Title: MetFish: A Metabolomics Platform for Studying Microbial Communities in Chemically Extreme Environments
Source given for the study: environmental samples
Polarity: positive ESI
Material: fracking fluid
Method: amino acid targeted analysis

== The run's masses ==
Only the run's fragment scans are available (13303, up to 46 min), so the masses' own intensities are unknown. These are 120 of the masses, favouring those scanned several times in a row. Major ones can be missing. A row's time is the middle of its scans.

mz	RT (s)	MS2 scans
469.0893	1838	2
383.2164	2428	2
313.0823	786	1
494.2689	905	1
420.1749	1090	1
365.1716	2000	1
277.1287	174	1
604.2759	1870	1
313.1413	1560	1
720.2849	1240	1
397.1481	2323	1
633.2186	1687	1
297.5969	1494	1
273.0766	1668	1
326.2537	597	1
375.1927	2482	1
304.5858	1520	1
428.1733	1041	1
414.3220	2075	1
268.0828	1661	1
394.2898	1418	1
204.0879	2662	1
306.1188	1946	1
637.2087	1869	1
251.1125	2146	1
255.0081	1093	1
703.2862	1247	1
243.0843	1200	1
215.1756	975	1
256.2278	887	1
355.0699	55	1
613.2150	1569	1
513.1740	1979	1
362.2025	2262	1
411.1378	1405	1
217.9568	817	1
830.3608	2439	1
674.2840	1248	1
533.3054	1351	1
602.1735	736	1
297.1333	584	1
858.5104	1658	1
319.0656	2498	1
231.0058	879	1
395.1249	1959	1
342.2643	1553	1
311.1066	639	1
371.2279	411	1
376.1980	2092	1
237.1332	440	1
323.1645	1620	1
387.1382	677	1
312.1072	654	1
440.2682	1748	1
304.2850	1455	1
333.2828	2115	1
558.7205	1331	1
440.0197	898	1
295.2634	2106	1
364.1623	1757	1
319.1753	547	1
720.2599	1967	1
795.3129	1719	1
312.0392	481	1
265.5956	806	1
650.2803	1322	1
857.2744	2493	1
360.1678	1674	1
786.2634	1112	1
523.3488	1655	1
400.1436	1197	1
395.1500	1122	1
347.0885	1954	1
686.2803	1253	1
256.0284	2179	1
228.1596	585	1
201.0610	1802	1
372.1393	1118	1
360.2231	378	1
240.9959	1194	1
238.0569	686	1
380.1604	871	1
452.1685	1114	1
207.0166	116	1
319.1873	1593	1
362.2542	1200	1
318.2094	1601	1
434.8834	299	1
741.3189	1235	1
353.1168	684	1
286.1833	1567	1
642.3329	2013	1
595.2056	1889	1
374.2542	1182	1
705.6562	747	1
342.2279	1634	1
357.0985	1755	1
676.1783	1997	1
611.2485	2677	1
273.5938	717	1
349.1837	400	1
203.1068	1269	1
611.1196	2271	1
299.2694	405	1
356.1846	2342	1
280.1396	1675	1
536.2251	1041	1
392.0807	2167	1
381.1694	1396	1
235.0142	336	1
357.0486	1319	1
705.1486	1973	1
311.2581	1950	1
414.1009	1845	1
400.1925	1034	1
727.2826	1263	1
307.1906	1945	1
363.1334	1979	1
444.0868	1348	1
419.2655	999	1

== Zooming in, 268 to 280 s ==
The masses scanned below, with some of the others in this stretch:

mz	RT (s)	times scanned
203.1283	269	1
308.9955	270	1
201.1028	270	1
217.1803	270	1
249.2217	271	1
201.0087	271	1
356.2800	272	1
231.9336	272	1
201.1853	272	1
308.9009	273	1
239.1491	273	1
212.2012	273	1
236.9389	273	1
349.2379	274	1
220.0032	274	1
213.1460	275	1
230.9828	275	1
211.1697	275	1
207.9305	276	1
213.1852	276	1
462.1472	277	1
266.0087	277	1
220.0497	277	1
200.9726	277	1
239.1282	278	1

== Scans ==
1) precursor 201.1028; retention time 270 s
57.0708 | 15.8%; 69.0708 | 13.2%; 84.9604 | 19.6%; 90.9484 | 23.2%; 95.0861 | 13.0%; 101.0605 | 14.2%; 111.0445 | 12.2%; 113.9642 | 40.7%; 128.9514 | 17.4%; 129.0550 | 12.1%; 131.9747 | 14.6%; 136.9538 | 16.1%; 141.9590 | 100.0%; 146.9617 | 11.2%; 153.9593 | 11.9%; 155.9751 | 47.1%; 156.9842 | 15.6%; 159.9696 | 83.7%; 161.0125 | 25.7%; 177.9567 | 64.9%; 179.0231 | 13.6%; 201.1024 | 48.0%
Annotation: Composition C12H13N2O+; not identified further. Some main peaks are unassigned, so the spectrum may be mixed.

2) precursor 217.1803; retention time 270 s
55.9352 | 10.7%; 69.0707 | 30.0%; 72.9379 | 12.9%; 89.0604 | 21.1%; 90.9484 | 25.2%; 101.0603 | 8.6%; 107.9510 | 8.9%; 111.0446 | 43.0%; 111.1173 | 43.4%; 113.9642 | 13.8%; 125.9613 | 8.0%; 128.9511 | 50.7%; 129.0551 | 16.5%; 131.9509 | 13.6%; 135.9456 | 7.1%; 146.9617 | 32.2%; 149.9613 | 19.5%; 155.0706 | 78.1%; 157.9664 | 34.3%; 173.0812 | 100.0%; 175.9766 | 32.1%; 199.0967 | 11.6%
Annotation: Likely formula C12H24O3 ([M+H]+, ion C12H25O3+). Some main peaks are unassigned, so the spectrum may be mixed.

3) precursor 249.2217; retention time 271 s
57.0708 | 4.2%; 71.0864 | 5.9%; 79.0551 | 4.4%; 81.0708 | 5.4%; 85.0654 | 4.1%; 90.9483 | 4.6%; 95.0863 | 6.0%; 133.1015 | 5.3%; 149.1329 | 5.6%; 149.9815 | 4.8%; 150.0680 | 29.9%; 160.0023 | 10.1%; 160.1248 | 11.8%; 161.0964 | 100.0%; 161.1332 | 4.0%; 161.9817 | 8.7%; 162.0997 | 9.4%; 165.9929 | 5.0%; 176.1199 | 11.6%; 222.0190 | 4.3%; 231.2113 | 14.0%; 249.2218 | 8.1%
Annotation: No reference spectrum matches. No formula scored well. Mass differences fit H2O to 231.2113. Small ions: 149.1329 C11H17+, 133.1015 C10H13+, 95.0863 C7H11+, 81.0708 C6H9+, 71.0864 C5H11+.

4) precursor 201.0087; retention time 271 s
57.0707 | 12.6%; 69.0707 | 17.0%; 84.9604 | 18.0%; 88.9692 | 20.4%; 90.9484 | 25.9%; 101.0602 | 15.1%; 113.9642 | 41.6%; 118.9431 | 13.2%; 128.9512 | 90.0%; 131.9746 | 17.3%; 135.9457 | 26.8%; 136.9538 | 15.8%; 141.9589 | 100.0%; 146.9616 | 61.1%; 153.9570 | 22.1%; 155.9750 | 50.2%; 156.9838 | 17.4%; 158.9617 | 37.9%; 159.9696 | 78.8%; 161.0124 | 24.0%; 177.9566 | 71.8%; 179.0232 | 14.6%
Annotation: Reads as inorganic or metal-containing ion.

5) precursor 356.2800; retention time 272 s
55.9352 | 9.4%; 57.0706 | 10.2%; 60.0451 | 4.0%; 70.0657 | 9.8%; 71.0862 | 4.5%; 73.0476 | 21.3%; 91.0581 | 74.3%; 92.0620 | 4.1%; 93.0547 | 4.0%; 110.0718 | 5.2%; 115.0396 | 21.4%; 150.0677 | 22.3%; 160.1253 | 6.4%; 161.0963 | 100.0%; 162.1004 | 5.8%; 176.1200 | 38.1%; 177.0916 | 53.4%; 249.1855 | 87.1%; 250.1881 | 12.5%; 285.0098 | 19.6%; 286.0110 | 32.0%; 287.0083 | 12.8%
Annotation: Tentative composition C20H38NO4+. Some main peaks are unassigned, so the spectrum may be mixed.

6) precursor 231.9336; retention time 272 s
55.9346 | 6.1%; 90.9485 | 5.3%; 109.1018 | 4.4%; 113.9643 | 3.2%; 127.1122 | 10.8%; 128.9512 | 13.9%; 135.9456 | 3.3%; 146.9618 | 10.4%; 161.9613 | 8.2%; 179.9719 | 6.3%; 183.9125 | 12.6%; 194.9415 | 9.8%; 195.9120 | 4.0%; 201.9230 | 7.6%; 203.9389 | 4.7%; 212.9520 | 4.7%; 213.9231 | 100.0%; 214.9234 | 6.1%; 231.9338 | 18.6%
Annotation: Reads as inorganic or metal-containing ion.

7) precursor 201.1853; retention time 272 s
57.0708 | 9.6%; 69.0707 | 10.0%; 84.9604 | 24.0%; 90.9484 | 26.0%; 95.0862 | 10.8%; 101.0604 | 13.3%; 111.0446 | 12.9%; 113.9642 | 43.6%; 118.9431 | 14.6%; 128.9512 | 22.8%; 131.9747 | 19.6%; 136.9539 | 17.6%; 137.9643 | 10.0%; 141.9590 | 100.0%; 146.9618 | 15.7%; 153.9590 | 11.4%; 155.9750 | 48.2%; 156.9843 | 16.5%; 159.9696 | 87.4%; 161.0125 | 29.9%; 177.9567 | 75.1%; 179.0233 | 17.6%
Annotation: Likely formula C12H24O2 ([M+H]+, ion C12H25O2+). Some main peaks are unassigned, so the spectrum may be mixed.

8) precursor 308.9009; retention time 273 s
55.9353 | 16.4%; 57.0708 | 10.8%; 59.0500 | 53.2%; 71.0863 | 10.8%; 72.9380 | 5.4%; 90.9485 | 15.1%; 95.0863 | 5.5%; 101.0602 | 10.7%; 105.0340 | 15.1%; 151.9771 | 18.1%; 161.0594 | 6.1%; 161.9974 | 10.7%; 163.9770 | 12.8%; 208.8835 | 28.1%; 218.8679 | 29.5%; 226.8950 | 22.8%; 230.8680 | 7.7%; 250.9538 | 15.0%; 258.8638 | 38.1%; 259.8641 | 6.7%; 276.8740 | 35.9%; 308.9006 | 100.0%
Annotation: Reads as inorganic or metal-containing ion.

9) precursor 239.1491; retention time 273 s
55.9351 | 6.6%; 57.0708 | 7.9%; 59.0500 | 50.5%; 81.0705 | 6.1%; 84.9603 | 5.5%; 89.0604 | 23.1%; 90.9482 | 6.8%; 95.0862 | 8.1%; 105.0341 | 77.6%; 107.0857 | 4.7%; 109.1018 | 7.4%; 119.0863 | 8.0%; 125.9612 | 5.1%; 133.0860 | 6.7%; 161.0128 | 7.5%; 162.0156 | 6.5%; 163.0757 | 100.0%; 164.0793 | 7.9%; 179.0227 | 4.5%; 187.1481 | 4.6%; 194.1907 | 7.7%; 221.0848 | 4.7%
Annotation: Composition C10H23O6+; not identified further.
Fragment ions:
m/z 133.0860 C6H13O3+ (C4H10O3 lost)
m/z 119.0863 C9H11+
m/z 109.1018 C8H13+
m/z 107.0857 C8H11+
m/z 105.0341 C7H5O+
m/z 95.0862 C7H11+
m/z 89.0604 C4H9O2+ (C6H14O4 lost)
m/z 81.0705 C6H9+
m/z 59.0500 C3H7O+ (C7H16O5 lost)
m/z 57.0708 C4H9+ (C6H14O6 lost)

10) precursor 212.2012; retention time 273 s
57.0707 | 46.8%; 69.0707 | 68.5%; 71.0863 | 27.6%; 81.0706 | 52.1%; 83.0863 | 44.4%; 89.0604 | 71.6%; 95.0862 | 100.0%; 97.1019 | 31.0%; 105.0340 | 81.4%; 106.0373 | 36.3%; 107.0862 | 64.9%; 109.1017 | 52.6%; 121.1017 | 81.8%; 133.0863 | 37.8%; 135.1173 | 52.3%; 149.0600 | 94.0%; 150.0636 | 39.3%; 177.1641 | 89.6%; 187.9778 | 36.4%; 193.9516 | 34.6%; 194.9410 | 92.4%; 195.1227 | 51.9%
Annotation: Composition C13H26NO+; not identified further.

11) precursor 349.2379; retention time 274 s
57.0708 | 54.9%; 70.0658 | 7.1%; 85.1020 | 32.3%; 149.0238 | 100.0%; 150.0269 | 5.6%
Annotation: Tentatively 2-O-(8-methylnonyl) 1-O-propyl benzene-1,2-dicarboxylate, CCCOC(=O)c1ccccc1C(=O)OCCCCCCCC(C)C or a related isomer (C21H32O4, [M+H]+). Likely class: Benzene and substituted derivatives.
Fragment ions:
m/z 149.0238 C8H5O3+
m/z 85.1020 C6H13+
m/z 57.0708 C4H9+

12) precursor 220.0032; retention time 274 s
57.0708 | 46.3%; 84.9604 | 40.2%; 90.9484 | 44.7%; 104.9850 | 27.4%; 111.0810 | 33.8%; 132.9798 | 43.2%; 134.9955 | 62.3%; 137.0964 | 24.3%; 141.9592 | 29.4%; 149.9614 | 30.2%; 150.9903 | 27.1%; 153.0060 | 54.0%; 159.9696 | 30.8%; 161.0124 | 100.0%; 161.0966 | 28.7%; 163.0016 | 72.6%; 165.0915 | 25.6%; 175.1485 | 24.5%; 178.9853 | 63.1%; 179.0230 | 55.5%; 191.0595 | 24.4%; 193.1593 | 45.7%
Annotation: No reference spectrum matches. No formula scored well.

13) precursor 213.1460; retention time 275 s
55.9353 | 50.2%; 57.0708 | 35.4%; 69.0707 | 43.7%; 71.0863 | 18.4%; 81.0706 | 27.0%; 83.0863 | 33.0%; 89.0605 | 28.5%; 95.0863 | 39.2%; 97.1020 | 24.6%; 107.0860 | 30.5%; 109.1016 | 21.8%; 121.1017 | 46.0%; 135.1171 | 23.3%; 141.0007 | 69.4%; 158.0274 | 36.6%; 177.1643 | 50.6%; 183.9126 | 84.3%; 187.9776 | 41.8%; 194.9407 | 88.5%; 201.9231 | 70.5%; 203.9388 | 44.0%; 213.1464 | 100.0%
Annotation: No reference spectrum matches. No formula scored well. Small ions: 89.0605 C4H9O2+, 71.0863 C5H11+, 57.0708 C4H9+. Possible markers: 89.0605 (polyethylene glycol unit).

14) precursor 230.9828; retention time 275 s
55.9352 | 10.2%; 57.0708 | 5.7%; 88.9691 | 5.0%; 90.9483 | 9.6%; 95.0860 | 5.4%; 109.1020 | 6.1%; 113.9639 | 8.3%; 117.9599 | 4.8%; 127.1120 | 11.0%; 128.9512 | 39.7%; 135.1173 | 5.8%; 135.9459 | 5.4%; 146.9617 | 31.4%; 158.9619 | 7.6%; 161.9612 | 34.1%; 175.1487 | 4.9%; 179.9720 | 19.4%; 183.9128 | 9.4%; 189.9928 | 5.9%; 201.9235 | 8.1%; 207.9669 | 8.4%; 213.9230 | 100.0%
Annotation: Reads as inorganic or metal-containing ion.

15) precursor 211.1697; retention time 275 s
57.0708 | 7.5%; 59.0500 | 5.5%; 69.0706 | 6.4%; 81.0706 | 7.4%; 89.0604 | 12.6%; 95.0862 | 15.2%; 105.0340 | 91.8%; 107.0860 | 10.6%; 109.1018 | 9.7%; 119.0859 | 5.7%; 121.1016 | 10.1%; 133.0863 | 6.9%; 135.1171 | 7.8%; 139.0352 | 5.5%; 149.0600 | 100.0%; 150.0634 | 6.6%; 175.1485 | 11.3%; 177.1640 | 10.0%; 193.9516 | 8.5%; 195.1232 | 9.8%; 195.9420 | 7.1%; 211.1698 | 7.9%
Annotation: Likely formula C13H22O2 ([M+H]+, ion C13H23O2+).

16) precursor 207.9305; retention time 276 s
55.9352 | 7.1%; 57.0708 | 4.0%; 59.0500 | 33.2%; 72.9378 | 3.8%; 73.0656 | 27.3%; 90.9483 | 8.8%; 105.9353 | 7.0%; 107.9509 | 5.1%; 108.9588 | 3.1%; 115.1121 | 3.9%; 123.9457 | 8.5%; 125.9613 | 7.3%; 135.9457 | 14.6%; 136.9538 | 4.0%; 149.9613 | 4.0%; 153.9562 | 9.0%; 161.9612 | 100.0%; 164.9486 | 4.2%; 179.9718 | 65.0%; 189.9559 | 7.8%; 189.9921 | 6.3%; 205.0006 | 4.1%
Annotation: Reads as inorganic or metal-containing ion.

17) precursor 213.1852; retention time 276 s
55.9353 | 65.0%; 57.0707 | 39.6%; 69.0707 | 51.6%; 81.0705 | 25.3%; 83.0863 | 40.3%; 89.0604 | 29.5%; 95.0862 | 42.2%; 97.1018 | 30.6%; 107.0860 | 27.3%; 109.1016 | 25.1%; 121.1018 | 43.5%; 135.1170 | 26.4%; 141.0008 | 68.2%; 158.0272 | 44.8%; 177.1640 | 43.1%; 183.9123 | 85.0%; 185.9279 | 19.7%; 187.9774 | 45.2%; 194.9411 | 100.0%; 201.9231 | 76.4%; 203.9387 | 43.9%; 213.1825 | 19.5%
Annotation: Likely formula C13H24O2 ([M+H]+, ion C13H25O2+). Some main peaks are unassigned, so the spectrum may be mixed.

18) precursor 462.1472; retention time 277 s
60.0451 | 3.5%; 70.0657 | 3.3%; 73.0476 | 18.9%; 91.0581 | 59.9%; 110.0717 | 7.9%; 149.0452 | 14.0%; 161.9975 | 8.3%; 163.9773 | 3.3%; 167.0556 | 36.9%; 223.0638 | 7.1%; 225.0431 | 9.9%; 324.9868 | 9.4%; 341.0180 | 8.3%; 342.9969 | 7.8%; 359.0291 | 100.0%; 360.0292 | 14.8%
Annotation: Reads as siloxane background ion.

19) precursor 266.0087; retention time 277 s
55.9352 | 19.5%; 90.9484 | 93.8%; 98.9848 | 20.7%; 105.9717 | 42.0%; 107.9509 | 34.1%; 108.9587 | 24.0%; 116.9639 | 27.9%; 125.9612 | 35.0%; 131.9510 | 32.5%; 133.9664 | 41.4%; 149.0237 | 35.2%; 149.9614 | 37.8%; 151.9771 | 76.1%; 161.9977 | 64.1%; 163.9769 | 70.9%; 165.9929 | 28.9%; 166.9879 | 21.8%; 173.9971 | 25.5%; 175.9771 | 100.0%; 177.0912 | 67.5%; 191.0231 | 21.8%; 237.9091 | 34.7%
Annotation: Reads as inorganic or metal-containing ion.

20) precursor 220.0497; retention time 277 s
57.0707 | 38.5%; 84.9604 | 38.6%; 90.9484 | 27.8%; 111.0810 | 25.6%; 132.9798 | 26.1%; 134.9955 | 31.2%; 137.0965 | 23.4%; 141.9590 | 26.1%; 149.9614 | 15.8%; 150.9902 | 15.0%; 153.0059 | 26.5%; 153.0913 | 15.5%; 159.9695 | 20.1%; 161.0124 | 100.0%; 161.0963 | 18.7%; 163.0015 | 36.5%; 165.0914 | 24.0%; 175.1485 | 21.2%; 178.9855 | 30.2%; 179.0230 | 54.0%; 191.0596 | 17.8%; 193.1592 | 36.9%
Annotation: Probably not a sample metabolite as such: calcium adduct ion, CaC7H13N2O2Na+.

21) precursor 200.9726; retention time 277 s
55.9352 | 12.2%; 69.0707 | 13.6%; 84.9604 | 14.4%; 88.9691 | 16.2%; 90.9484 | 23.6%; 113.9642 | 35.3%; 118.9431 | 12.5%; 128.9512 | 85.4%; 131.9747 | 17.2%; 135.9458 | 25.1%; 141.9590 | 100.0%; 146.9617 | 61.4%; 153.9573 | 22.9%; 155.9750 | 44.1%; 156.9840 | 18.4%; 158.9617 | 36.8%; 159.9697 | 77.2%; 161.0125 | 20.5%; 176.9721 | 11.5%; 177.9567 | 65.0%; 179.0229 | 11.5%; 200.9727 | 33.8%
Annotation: Probably not a sample metabolite as such: iron adduct ion, FeC5H7NO4+.

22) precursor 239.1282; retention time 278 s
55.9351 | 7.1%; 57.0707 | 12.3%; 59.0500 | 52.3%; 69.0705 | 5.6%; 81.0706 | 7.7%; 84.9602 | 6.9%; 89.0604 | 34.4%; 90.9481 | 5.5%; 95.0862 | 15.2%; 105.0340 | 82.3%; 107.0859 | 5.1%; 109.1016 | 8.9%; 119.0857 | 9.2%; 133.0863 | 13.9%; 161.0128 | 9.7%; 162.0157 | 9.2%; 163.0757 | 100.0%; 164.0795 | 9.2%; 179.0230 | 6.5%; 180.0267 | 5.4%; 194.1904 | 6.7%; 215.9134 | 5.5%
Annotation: Likely formula C13H18O4 ([M+H]+, ion C13H19O4+).
Ranked candidates for C13H18O4 [M+H]+:
2-[2-(2-methoxyethoxy)ethoxy]-1-phenylethanone, COCCOCCOCC(=O)c1ccccc1: 14%
1-(2-hydroxypropoxy)propan-2-yl benzoate, CC(O)COCC(C)OC(=O)c1ccccc1: 9%
not listed: 77%
Fragment ions:
m/z 163.0757 C10H11O2+ (C3H8O2 lost)
m/z 133.0863 C6H13O3+ (C7H6O lost)
m/z 119.0857 C9H11+ (C4H8O4 lost)
m/z 109.1016 C8H13+ (C5H6O4 lost)
m/z 107.0859 C8H11+ (C5H8O4 lost)
m/z 105.0340 C7H5O+ (C6H14O3 lost)
m/z 95.0862 C7H11+ (C6H8O4 lost)
m/z 89.0604 C4H9O2+ (C9H10O2 lost)
m/z 81.0706 C6H9+ (C7H10O4 lost)
m/z 69.0705 C5H9+ (C8H10O4 lost)
m/z 59.0500 C3H7O+ (C10H12O3 lost)
m/z 57.0707 C4H9+ (C9H10O4 lost)

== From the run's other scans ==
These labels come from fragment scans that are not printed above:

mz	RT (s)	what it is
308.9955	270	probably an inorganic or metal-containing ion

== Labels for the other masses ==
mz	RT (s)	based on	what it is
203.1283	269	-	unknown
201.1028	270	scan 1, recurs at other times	probably C12H13N2O+ (the spectrum may be mixed) (perhaps background, or a peak's tail)
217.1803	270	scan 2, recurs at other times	probably C12H24O3 [M+H]+ (the spectrum may be mixed) (perhaps background, or a peak's tail)
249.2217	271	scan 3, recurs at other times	unknown (perhaps background, or a peak's tail)
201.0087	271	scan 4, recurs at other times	probably an inorganic or metal-containing ion (perhaps background, or a peak's tail)
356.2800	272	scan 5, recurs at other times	tentatively C20H38NO4+ (the spectrum may be mixed) (perhaps background, or a peak's tail)
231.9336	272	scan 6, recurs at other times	probably an inorganic or metal-containing ion (perhaps background, or a peak's tail)
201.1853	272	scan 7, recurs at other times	probably C12H24O2 [M+H]+ (the spectrum may be mixed) (perhaps background, or a peak's tail)
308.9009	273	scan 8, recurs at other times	probably an inorganic or metal-containing ion (perhaps background, or a peak's tail)
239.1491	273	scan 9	C10H23O6+
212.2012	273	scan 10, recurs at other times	probably C13H26NO+ (perhaps background, or a peak's tail)
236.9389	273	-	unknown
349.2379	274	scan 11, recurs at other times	tentatively 2-O-(8-methylnonyl) 1-O-propyl benzene-1,2-dicarboxylate or an isomer, C21H32O4 [M+H]+, usually a lab contaminant (perhaps background, or a peak's tail)
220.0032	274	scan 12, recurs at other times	unknown (perhaps background, or a peak's tail)
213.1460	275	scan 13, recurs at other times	unknown (perhaps background, or a peak's tail)
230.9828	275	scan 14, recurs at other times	probably an inorganic or metal-containing ion (perhaps background, or a peak's tail)
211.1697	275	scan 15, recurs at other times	probably C13H22O2 [M+H]+ (perhaps background, or a peak's tail)
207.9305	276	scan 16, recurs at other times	probably an inorganic or metal-containing ion (perhaps background, or a peak's tail)
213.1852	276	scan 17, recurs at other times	probably C13H24O2 [M+H]+ (the spectrum may be mixed) (perhaps background, or a peak's tail)
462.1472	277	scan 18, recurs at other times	probably a siloxane background ion (perhaps background, or a peak's tail)
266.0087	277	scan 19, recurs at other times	probably an inorganic or metal-containing ion (perhaps background, or a peak's tail)
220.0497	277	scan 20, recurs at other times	probably a calcium adduct ion (perhaps background, or a peak's tail)
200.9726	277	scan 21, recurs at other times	probably an iron adduct ion (perhaps background, or a peak's tail)
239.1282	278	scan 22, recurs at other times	probably C13H18O4 [M+H]+ (perhaps background, or a peak's tail)